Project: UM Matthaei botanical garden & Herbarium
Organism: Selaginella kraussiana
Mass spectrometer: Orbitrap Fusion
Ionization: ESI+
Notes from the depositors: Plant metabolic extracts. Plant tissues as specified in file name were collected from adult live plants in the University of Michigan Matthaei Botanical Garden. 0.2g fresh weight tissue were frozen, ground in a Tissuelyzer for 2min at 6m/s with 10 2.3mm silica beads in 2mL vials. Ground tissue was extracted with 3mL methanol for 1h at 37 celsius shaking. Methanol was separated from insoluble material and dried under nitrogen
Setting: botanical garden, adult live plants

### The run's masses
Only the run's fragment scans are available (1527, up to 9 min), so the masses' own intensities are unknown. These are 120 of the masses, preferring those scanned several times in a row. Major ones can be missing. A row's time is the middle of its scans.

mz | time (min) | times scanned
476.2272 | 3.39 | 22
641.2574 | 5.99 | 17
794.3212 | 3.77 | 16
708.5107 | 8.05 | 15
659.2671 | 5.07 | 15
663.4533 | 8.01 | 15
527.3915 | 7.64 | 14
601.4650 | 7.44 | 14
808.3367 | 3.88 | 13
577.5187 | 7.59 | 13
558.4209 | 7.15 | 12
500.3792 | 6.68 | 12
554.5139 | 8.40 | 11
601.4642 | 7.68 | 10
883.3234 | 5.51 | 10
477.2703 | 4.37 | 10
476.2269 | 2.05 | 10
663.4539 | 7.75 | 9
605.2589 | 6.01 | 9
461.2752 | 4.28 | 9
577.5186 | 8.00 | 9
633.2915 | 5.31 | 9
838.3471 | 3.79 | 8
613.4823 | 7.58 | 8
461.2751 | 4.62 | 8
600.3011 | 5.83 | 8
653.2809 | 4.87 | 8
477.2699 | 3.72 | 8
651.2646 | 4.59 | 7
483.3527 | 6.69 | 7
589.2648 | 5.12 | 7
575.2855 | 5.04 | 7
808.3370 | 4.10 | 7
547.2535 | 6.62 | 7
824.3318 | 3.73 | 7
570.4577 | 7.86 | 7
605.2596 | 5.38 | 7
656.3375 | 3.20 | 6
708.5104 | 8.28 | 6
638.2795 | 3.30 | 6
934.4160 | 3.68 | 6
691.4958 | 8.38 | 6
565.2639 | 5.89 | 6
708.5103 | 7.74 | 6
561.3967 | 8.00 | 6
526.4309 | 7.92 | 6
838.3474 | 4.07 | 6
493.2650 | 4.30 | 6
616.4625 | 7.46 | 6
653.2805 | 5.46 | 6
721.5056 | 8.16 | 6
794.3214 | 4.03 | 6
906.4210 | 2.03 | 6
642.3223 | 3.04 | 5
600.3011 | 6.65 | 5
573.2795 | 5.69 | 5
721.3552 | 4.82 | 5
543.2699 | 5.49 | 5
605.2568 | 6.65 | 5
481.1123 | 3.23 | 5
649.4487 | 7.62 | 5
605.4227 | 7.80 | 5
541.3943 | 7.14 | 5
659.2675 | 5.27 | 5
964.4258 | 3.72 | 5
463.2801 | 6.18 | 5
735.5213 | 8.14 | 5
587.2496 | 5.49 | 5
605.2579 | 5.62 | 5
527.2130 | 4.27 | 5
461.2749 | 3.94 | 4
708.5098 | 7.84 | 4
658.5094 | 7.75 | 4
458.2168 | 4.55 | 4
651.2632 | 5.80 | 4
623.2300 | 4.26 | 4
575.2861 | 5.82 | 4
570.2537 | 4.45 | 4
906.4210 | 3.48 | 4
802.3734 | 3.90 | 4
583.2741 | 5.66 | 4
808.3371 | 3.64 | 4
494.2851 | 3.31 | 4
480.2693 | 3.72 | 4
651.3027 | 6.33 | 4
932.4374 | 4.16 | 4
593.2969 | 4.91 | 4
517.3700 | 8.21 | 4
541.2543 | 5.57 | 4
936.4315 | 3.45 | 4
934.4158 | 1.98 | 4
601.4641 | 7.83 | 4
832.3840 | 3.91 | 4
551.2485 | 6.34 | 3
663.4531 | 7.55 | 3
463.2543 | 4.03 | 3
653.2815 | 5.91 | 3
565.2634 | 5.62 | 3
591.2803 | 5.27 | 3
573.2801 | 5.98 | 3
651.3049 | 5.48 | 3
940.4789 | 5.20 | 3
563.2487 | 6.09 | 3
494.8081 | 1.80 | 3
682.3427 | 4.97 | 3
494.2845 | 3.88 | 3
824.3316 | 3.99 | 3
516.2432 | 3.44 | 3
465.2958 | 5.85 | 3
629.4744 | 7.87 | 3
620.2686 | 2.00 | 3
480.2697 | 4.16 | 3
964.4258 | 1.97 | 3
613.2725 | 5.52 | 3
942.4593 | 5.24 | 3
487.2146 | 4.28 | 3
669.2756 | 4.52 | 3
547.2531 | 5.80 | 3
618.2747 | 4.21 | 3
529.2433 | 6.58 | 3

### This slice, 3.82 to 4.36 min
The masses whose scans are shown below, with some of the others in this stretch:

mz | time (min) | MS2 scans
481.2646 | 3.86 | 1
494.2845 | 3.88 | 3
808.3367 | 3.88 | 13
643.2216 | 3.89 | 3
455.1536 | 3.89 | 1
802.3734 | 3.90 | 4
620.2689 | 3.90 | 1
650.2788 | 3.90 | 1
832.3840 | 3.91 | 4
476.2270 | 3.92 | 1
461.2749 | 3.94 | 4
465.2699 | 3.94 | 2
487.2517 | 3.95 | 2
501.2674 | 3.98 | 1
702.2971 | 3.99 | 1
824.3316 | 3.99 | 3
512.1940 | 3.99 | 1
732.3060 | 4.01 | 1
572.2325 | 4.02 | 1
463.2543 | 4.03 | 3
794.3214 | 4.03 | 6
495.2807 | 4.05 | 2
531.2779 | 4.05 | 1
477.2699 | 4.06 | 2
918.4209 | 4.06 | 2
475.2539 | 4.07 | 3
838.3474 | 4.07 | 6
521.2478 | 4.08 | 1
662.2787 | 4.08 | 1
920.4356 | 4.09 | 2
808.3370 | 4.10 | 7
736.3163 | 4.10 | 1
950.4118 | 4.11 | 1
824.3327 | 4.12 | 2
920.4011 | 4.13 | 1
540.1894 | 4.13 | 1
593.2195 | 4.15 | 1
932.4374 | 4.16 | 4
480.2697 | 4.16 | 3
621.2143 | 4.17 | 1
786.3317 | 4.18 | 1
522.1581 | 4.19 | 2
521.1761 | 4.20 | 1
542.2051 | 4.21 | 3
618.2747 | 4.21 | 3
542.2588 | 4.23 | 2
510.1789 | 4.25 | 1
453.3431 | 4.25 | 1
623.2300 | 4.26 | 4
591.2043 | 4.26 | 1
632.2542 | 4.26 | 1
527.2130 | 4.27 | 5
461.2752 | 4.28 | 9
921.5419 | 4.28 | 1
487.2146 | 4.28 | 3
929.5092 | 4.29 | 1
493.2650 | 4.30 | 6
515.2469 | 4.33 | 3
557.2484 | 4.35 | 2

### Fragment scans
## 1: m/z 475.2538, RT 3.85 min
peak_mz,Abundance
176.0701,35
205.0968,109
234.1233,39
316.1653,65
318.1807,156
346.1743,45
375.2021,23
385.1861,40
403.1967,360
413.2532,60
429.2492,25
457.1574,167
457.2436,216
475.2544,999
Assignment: Ion formula probably C24H35N4O6+.
Peaks: 475.2544 C24H35N4O6+ (precursor) | 457.2436 C24H33N4O5+ loss of H2O | 429.2492 C23H33N4O4+ loss of CH2O2 | 403.1967 C20H27N4O5+ loss of C4H8O | 385.1861 C20H25N4O4+ loss of C4H10O2 | 375.2021 C19H27N4O4+ | 318.1807 C17H24N3O3+ | 316.1653 C17H22N3O3+ | 234.1233 C12H16N3O2+ | 205.0968 C11H13N2O2+ | 176.0701 C10H10NO2+

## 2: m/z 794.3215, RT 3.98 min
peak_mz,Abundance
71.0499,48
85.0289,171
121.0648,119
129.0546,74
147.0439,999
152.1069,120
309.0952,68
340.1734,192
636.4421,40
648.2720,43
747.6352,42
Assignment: Ion C38H52NO17+, likely [M+H]+ of C38H51NO17; structure open. Class: Organooxygen compounds.
Peaks: 152.1069 C9H14NO+ | 147.0439 C9H7O2+ | 129.0546 C6H9O3+ | 121.0648 C8H9O+ | 85.0289 C4H5O2+ | 71.0499 C4H7O+

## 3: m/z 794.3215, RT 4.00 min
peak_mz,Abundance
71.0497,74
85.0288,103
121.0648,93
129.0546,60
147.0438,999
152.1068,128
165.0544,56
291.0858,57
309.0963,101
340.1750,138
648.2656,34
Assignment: Ion C38H52NO17+, likely [M+H]+ of C38H51NO17; structure open. Class: Organooxygen compounds.
Peaks: 340.1750 C17H26NO6+ | 309.0963 C15H17O7+ | 291.0858 C15H15O6+ | 165.0544 C9H9O3+ | 152.1068 C9H14NO+ | 147.0438 C9H7O2+ | 129.0546 C6H9O3+ | 121.0648 C8H9O+ | 85.0288 C4H5O2+ | 71.0497 C4H7O+

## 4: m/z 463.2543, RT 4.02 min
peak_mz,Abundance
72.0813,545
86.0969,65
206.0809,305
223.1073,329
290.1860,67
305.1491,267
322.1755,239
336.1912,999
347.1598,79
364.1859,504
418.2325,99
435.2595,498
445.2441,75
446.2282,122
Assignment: Ion C23H35N4O6+, likely [M+H]+ of C23H34N4O6; structure open. Class: Carboxylic acids and derivatives.
Peaks: 446.2282 C23H32N3O6+ loss of NH3 | 445.2441 C23H33N4O5+ loss of H2O | 435.2595 C22H35N4O5+ loss of CO | 418.2325 C22H32N3O5+ loss of CH3NO | 364.1859 C18H26N3O5+ loss of C5H9NO | 347.1598 C18H23N2O5+ | 336.1912 C17H26N3O4+ | 322.1755 C16H24N3O4+ | 305.1491 C16H21N2O4+ | 290.1860 C16H24N3O2+ | 223.1073 C11H15N2O3+ | 206.0809 C11H12NO3+ | 86.0969 C5H12N+ | 72.0813 C4H10N+

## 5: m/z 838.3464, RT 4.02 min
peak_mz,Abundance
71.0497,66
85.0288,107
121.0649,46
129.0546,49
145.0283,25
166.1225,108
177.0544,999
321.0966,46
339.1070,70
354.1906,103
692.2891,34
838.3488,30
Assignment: Ion formula probably C40H56NO18+.
Peaks: 838.3488 C40H56NO18+ (precursor) | 354.1906 C18H28NO6+ | 339.1070 C16H19O8+ | 321.0966 C16H17O7+ | 177.0544 C10H9O3+ | 166.1225 C10H16NO+ | 129.0546 C6H9O3+ | 121.0649 C8H9O+ | 85.0288 C4H5O2+ | 71.0497 C4H7O+

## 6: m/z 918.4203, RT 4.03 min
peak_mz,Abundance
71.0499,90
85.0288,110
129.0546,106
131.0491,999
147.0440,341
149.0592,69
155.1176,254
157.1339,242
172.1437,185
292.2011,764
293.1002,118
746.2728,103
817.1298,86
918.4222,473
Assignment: Fragments with one fitting formula: 157.1339 C8H17N2O+, 85.0288 C4H5O2+, 71.0499 C4H7O+.

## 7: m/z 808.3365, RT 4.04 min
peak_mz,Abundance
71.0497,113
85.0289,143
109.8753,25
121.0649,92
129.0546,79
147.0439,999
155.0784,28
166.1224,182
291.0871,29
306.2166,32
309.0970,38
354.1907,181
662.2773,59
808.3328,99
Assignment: Ion C39H54NO17+, likely [M+H]+ of C39H53NO17; structure open.
Peaks: 808.3328 C39H54NO17+ (precursor) | 354.1907 C18H28NO6+ | 166.1224 C10H16NO+ | 147.0439 C9H7O2+ | 129.0546 C6H9O3+ | 121.0649 C8H9O+ | 85.0289 C4H5O2+ | 71.0497 C4H7O+

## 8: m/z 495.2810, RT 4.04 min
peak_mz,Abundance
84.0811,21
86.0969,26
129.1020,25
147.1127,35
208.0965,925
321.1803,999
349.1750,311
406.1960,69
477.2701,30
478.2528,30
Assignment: Ion C24H39N4O7+, likely [M+H]+ of C24H38N4O7; structure open. Class: Polypeptides.
Peaks: 406.1960 C20H28N3O6+ loss of C4H11NO | 349.1750 C18H25N2O5+ | 321.1803 C17H25N2O4+ | 208.0965 C11H14NO3+

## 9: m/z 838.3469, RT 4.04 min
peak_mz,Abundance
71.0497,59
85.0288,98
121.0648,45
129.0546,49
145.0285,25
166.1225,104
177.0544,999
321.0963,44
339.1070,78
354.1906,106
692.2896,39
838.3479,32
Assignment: Ion formula probably C40H56NO18+.
Peaks: 838.3479 C40H56NO18+ (precursor) | 354.1906 C18H28NO6+ | 339.1070 C16H19O8+ | 321.0963 C16H17O7+ | 177.0544 C10H9O3+ | 166.1225 C10H16NO+ | 129.0546 C6H9O3+ | 121.0648 C8H9O+ | 85.0288 C4H5O2+ | 71.0497 C4H7O+

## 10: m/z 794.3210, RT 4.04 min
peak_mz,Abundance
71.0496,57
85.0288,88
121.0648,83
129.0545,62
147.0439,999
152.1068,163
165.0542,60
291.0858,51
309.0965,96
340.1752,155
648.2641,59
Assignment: Ion C38H52NO17+, likely [M+H]+ of C38H51NO17; structure open. Class: Organooxygen compounds.
Peaks: 648.2641 C32H42NO13+ | 340.1752 C17H26NO6+ | 309.0965 C15H17O7+ | 291.0858 C15H15O6+ | 165.0542 C9H9O3+ | 152.1068 C9H14NO+ | 147.0439 C9H7O2+ | 129.0545 C6H9O3+ | 121.0648 C8H9O+ | 85.0288 C4H5O2+ | 71.0496 C4H7O+

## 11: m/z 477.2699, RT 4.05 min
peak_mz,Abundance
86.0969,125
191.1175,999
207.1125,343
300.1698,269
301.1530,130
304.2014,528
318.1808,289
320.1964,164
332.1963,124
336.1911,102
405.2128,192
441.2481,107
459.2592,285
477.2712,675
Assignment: Ion C24H37N4O6+, likely [M+H]+ of C24H36N4O6; structure open. Class: Polypeptides.
Peaks: 477.2712 C24H37N4O6+ (precursor) | 459.2592 C24H35N4O5+ loss of H2O | 441.2481 C24H33N4O4+ loss of 2 H2O | 405.2128 C20H29N4O5+ loss of C4H8O | 336.1911 C17H26N3O4+ | 332.1963 C18H26N3O3+ | 320.1964 C17H26N3O3+ | 318.1808 C17H24N3O3+ | 304.2014 C17H26N3O2+ | 301.1530 C14H23NO6+• | 300.1698 C17H22N3O2+ | 207.1125 C11H15N2O2+ | 191.1175 C11H15N2O+ | 86.0969 C5H12N+

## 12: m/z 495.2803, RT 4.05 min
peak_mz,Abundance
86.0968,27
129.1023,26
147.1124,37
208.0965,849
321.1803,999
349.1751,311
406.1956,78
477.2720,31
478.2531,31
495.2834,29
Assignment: Ion C24H39N4O7+, likely [M+H]+ of C24H38N4O7; structure open. Class: Polypeptides.
Peaks: 495.2834 C24H39N4O7+ (precursor) | 406.1956 C20H28N3O6+ loss of C4H11NO | 349.1751 C18H25N2O5+ | 321.1803 C17H25N2O4+ | 208.0965 C11H14NO3+

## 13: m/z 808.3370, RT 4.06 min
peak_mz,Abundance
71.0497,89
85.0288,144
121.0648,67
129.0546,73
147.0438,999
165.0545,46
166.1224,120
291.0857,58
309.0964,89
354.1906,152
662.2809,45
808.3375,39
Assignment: Ion C39H54NO17+, likely [M+H]+ of C39H53NO17; structure open.
Peaks: 808.3375 C39H54NO17+ (precursor) | 662.2809 C33H44NO13+ | 354.1906 C18H28NO6+ | 309.0964 C15H17O7+ | 291.0857 C15H15O6+ | 166.1224 C10H16NO+ | 165.0545 C9H9O3+ | 147.0438 C9H7O2+ | 129.0546 C6H9O3+ | 121.0648 C8H9O+ | 85.0288 C4H5O2+ | 71.0497 C4H7O+

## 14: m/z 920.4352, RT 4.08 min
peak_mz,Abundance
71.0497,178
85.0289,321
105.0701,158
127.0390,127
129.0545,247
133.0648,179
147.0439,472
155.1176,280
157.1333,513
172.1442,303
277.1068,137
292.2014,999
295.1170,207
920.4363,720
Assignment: Fragments with one fitting formula: 172.1442 C8H18N3O+, 105.0701 C8H9+, 85.0289 C4H5O2+, 71.0497 C4H7O+.

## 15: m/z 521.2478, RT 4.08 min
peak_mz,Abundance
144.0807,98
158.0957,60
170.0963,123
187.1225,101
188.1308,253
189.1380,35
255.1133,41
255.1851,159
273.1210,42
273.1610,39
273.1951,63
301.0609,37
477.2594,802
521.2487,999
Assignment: Ion formula probably C26H37N2O9+. A better scan would help confirm this.
Peaks: 521.2487 C26H37N2O9+ (precursor) | 477.2594 C25H37N2O7+ loss of CO2 | 273.1951 C17H25N2O+ | 273.1610 C16H21N2O2+ | 255.1851 C17H23N2+ | 255.1133 C15H15N2O2+ | 189.1380 C12H17N2+ | 188.1308 C12H16N2+• | 187.1225 C12H15N2+ | 170.0963 C12H12N+ | 158.0957 C11H12N+ | 144.0807 C10H10N+

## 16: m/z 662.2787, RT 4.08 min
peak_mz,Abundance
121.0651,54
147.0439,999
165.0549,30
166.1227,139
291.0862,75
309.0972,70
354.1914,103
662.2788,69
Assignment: Ion formula probably C33H44NO13+.
Peaks: 662.2788 C33H44NO13+ (precursor) | 354.1914 C18H28NO6+ | 309.0972 C15H17O7+ | 291.0862 C15H15O6+ | 166.1227 C10H16NO+ | 147.0439 C9H7O2+ | 121.0651 C8H9O+

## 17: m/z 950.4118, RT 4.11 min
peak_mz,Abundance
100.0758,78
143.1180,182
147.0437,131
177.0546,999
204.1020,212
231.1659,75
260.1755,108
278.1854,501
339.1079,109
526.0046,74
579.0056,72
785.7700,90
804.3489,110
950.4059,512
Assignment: Fragments with one fitting formula: 143.1180 C7H15N2O+, 100.0758 C5H10NO+.

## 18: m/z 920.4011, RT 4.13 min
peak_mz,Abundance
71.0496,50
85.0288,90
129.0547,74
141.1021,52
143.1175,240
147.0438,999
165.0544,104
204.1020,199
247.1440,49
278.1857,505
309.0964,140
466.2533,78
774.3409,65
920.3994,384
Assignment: Fragments with one fitting formula: 129.0547 C6H9O3+, 85.0288 C4H5O2+, 71.0496 C4H7O+.

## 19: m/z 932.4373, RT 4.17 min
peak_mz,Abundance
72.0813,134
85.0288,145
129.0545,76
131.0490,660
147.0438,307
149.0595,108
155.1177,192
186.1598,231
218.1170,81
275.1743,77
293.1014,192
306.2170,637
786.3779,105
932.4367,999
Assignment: Neutral losses: C6H10O4 to 786.3779. Fragments with one fitting formula: 85.0288 C4H5O2+, 72.0813 C4H10N+.

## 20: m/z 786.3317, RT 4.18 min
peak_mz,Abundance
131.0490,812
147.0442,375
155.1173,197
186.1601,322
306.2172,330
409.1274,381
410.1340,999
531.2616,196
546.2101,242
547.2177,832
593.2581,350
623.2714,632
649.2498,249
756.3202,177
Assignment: Neutral losses: CH2O to 756.3202.

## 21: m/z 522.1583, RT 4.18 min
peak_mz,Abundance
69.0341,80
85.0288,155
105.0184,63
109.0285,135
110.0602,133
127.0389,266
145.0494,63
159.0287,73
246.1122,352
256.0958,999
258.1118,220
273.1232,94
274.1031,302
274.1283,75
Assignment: Fragments with one fitting formula: 110.0602 C6H8NO+, 109.0285 C6H5O2+, 105.0184 C3H5O4+, 85.0288 C4H5O2+, 69.0341 C4H5O+.

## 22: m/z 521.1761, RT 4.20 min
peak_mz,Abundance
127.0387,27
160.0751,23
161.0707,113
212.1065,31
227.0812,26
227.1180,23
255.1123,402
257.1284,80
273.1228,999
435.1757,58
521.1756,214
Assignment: Ion C24H29N2O11+, likely [M+H]+ of C24H28N2O11; structure open.
Peaks: 521.1756 C24H29N2O11+ (precursor) | 435.1757 C21H27N2O8+ loss of C3H2O3 | 273.1228 C15H17N2O3+ | 257.1284 C15H17N2O2+ | 255.1123 C15H15N2O2+ | 161.0707 C9H9N2O+

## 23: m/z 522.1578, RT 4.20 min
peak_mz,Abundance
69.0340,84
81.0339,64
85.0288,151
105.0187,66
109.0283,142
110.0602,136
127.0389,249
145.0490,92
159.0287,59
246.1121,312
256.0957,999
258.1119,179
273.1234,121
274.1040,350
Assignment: Ranked ion formulas (unconfirmed): C19H28N3O14+, score 0.14. Fragments with one fitting formula: 110.0602 C6H8NO+, 105.0187 C3H5O4+, 85.0288 C4H5O2+, 81.0339 C5H5O+, 69.0340 C4H5O+.

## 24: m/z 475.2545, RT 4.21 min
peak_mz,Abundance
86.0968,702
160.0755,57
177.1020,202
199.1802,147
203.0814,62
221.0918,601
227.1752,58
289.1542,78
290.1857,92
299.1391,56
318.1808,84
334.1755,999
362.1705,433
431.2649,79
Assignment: Composition C24H35N4O6+; not identified further. This ion alone may not settle the call.
Peaks: 431.2649 C23H35N4O4+ loss of CO2 | 362.1705 C18H24N3O5+ | 334.1755 C17H24N3O4+ | 318.1808 C17H24N3O3+ | 299.1391 C17H19N2O3+ | 290.1857 C16H24N3O2+ | 289.1542 C16H21N2O3+ | 227.1752 C12H23N2O2+ | 221.0918 C11H13N2O3+ | 203.0814 C11H11N2O2+ | 199.1802 C11H23N2O+ | 177.1020 C10H13N2O+ | 160.0755 C10H10NO+ | 86.0968 C5H12N+

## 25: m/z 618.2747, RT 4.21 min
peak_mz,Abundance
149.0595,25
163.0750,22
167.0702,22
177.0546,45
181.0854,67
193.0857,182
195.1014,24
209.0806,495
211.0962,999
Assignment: Ion C28H44NO14+, likely [M+NH4]+ of C28H40O14; structure open. Class: Lignan glycosides.
Peaks: 211.0962 C11H15O4+ | 209.0806 C11H13O4+ | 193.0857 C11H13O3+ | 181.0854 C10H13O3+ | 177.0546 C10H9O3+
Possible structures for C28H40O14 [M+NH4]+ (probability): COc1cc(C(OC2OC(CO)C(O)C(O)C2O)C(CO)Oc2c(OC)cc(CCCO)cc2OC)cc(OC)c1O (in silico), p=0.06 | COc1cc(CCCO)cc(OC)c1OC(CO)C(O)c1cc(OC)c(OC2OC(CO)C(O)C(O)C2O)c(OC)c1 (in silico), p=0.04 | COc1cc(C(O)C(COC2OC(CO)C(O)C(O)C2O)Oc2c(OC)cc(CCCO)cc2OC)cc(OC)c1O (in silico), p=0.03 | none of these, p=0.87

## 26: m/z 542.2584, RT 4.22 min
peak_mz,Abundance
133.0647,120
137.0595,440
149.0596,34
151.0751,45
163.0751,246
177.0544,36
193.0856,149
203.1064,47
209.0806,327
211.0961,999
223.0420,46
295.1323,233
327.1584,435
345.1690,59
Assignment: Ion C26H40NO11+, likely [M+NH4]+ of C26H36O11; structure open.
Peaks: 345.1690 C20H25O5+ | 295.1323 C19H19O3+ | 211.0961 C11H15O4+ | 209.0806 C11H13O4+ | 203.1064 C13H15O2+ | 193.0856 C11H13O3+ | 163.0751 C10H11O2+ | 151.0751 C9H11O2+ | 137.0595 C8H9O2+ | 133.0647 C9H9O+

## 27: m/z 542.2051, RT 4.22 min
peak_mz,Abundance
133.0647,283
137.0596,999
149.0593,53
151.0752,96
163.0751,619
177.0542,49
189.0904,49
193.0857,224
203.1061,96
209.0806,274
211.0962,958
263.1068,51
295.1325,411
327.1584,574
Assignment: Ion formula probably C25H36NO10S+. A better scan would help confirm this.
Peaks: 327.1584 C20H23O4+ | 295.1325 C19H19O3+ | 263.1068 C18H15O2+ | 211.0962 C11H15O4+ | 209.0806 C11H13O4+ | 203.1061 C13H15O2+ | 193.0857 C11H13O3+ | 189.0904 C12H13O2+ | 177.0542 C10H9O3+ | 163.0751 C10H11O2+ | 151.0752 C9H11O2+ | 149.0593 C9H9O2+ | 137.0596 C8H9O2+ | 133.0647 C9H9O+

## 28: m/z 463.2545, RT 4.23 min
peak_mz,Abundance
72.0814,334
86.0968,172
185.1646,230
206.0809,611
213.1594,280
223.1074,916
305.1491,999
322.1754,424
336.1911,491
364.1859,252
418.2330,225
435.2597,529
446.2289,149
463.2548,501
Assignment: Ion C23H35N4O6+, likely [M+H]+ of C23H34N4O6; structure open. Class: Carboxylic acids and derivatives.
Peaks: 463.2548 C23H35N4O6+ (precursor) | 446.2289 C23H32N3O6+ loss of NH3 | 435.2597 C22H35N4O5+ loss of CO | 418.2330 C22H32N3O5+ loss of CH3NO | 364.1859 C18H26N3O5+ loss of C5H9NO | 336.1911 C17H26N3O4+ | 322.1754 C16H24N3O4+ | 305.1491 C16H21N2O4+ | 223.1074 C11H15N2O3+ | 213.1594 C11H21N2O2+ | 206.0809 C11H12NO3+ | 185.1646 C10H21N2O+ | 86.0968 C5H12N+ | 72.0814 C4H10N+

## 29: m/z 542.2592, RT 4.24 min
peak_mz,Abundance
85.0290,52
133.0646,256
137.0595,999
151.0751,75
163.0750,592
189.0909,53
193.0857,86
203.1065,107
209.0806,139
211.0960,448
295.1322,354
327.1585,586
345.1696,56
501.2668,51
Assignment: Tentatively Secoisolariciresinol monoglucoside, COc1cc(CC(CO)C(COC2OC(CO)C(O)C(O)C2O)Cc2ccc(O)c(OC)c2)ccc1O or a related isomer (C26H36O11, [M+NH4]+). Class: Lignan glycosides.
Peaks: 345.1696 C20H25O5+ | 295.1322 C19H19O3+ | 211.0960 C11H15O4+ | 209.0806 C11H13O4+ | 203.1065 C13H15O2+ | 193.0857 C11H13O3+ | 189.0909 C12H13O2+ | 163.0750 C10H11O2+ | 151.0751 C9H11O2+ | 137.0595 C8H9O2+ | 133.0646 C9H9O+ | 85.0290 C4H5O2+
Possible structures for C26H36O11 [M+NH4]+ (probability): Secoisolariciresinol monoglucoside, COc1cc(CC(CO)C(COC2OC(CO)C(O)C(O)C2O)Cc2ccc(O)c(OC)c2)ccc1O, p=0.32 | COc1cc(CC(CO)C(CO)Cc2ccc(OC3OC(CO)C(O)C(O)C3O)c(OC)c2)ccc1O, p=0.04 | none of these, p=0.64

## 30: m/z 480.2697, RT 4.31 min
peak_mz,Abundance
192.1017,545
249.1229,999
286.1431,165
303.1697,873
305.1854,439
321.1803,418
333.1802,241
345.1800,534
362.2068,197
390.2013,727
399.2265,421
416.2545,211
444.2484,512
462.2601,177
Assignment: Ranked ion formulas (unconfirmed): C24H38N3O7+, score 0.59. If right, neutral C24H37N3O7, [M+H]+. Under C24H38N3O7+: fragments: 462.2601 C24H36N3O6+, 444.2484 C24H34N3O5+, 416.2545 C23H34N3O4+, 399.2265 C23H31N2O4+, 390.2013 C20H28N3O5+, 362.2068 C19H28N3O4+, 345.1800 C19H25N2O4+, 333.1802 C18H25N2O4+, 321.1803 C17H25N2O4+, 305.1854 C17H25N2O3+, 303.1697 C17H23N2O3+, 286.1431 C17H20NO3+, 249.1229 C13H17N2O3+, 192.1017 C11H14NO2+. Neutral losses: H2O to 462.2601, 2 H2O to 444.2484, CH2O2 + H2O to 416.2545.

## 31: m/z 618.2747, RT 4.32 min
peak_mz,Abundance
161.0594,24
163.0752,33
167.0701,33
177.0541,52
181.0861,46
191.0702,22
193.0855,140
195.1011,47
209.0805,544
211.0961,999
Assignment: Ion C28H44NO14+, likely [M+NH4]+ of C28H40O14; structure open. Class: Lignan glycosides.
Peaks: 211.0961 C11H15O4+ | 209.0805 C11H13O4+ | 195.1011 C11H15O3+ | 193.0855 C11H13O3+ | 181.0861 C10H13O3+ | 177.0541 C10H9O3+
Possible structures for C28H40O14 [M+NH4]+ (probability): COc1cc(C(OC2OC(CO)C(O)C(O)C2O)C(CO)Oc2c(OC)cc(CCCO)cc2OC)cc(OC)c1O (in silico), p=0.06 | COc1cc(CCCO)cc(OC)c1OC(CO)C(O)c1cc(OC)c(OC2OC(CO)C(O)C(O)C2O)c(OC)c1 (in silico), p=0.04 | COc1cc(C(O)C(COC2OC(CO)C(O)C(O)C2O)Oc2c(OC)cc(CCCO)cc2OC)cc(OC)c1O (in silico), p=0.03 | none of these, p=0.87

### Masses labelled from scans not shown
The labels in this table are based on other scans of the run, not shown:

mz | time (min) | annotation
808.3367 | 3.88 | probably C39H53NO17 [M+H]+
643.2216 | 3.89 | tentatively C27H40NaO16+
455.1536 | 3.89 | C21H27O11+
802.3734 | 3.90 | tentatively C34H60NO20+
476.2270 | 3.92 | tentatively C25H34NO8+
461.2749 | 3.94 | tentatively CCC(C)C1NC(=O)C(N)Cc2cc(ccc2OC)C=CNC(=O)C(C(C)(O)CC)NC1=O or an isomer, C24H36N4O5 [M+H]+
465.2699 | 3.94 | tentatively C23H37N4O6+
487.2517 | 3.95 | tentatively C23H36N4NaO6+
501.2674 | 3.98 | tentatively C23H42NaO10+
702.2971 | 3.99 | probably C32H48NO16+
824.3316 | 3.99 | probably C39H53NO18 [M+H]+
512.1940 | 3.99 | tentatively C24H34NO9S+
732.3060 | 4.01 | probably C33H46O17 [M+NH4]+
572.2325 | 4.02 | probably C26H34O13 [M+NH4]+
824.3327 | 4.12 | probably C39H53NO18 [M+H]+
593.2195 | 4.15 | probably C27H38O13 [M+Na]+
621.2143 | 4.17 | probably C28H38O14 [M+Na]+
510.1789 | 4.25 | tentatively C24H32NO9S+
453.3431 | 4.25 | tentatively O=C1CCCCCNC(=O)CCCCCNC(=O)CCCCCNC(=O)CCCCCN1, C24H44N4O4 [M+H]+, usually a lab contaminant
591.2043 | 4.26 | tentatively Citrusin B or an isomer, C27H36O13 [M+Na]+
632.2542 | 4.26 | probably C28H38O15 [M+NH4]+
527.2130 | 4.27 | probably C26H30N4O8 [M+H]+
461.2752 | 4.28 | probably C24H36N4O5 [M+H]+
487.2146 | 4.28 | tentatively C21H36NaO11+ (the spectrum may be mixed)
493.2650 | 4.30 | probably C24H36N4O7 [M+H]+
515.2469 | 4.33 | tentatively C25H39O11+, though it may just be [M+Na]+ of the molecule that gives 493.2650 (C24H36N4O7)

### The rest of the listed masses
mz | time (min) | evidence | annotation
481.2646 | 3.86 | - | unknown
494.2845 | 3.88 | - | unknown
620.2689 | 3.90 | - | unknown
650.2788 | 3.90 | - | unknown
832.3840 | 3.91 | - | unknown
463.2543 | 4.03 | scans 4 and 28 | probably C23H34N4O6 [M+H]+
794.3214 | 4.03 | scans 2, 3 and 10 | probably C38H51NO17 [M+H]+
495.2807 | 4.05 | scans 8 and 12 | probably C24H38N4O7 [M+H]+
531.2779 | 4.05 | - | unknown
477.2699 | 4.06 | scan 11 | probably C24H36N4O6 [M+H]+
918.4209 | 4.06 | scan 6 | unknown
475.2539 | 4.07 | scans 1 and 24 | tentatively C24H35N4O6+
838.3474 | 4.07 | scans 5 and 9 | tentatively C40H56NO18+
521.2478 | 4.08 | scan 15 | tentatively C26H37N2O9+
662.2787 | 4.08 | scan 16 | tentatively C33H44NO13+
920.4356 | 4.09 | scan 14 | unknown
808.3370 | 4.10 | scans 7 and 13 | probably C39H53NO17 [M+H]+
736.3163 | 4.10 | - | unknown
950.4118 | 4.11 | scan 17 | unknown
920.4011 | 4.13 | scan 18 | unknown
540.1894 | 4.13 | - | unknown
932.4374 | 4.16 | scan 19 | unknown
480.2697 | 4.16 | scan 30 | unknown
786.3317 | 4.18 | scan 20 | unknown
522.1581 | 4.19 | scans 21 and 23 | unknown
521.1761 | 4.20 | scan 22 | probably C24H28N2O11 [M+H]+
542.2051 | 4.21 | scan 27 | tentatively C25H36NO10S+
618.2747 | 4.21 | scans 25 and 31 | probably C28H40O14 [M+NH4]+
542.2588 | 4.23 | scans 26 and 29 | tentatively Secoisolariciresinol monoglucoside or an isomer, C26H36O11 [M+NH4]+
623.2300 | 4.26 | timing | probably [M+Na]+ of the molecule that gives 618.2747 (C28H40O14)
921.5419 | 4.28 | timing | probably [2M+H]+ of the molecule that gives 461.2752 (C24H36N4O5)
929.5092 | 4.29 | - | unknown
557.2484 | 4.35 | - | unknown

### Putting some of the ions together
- At 4.21 min, 2 masses probably come from one molecule, C28H40O14: 618.2747 [M+NH4]+ and 623.2300 [M+Na]+.
- At 4.28 min, 2 masses probably come from one molecule, C24H36N4O5: 461.2752 [M+H]+ and 921.5419 [2M+H]+.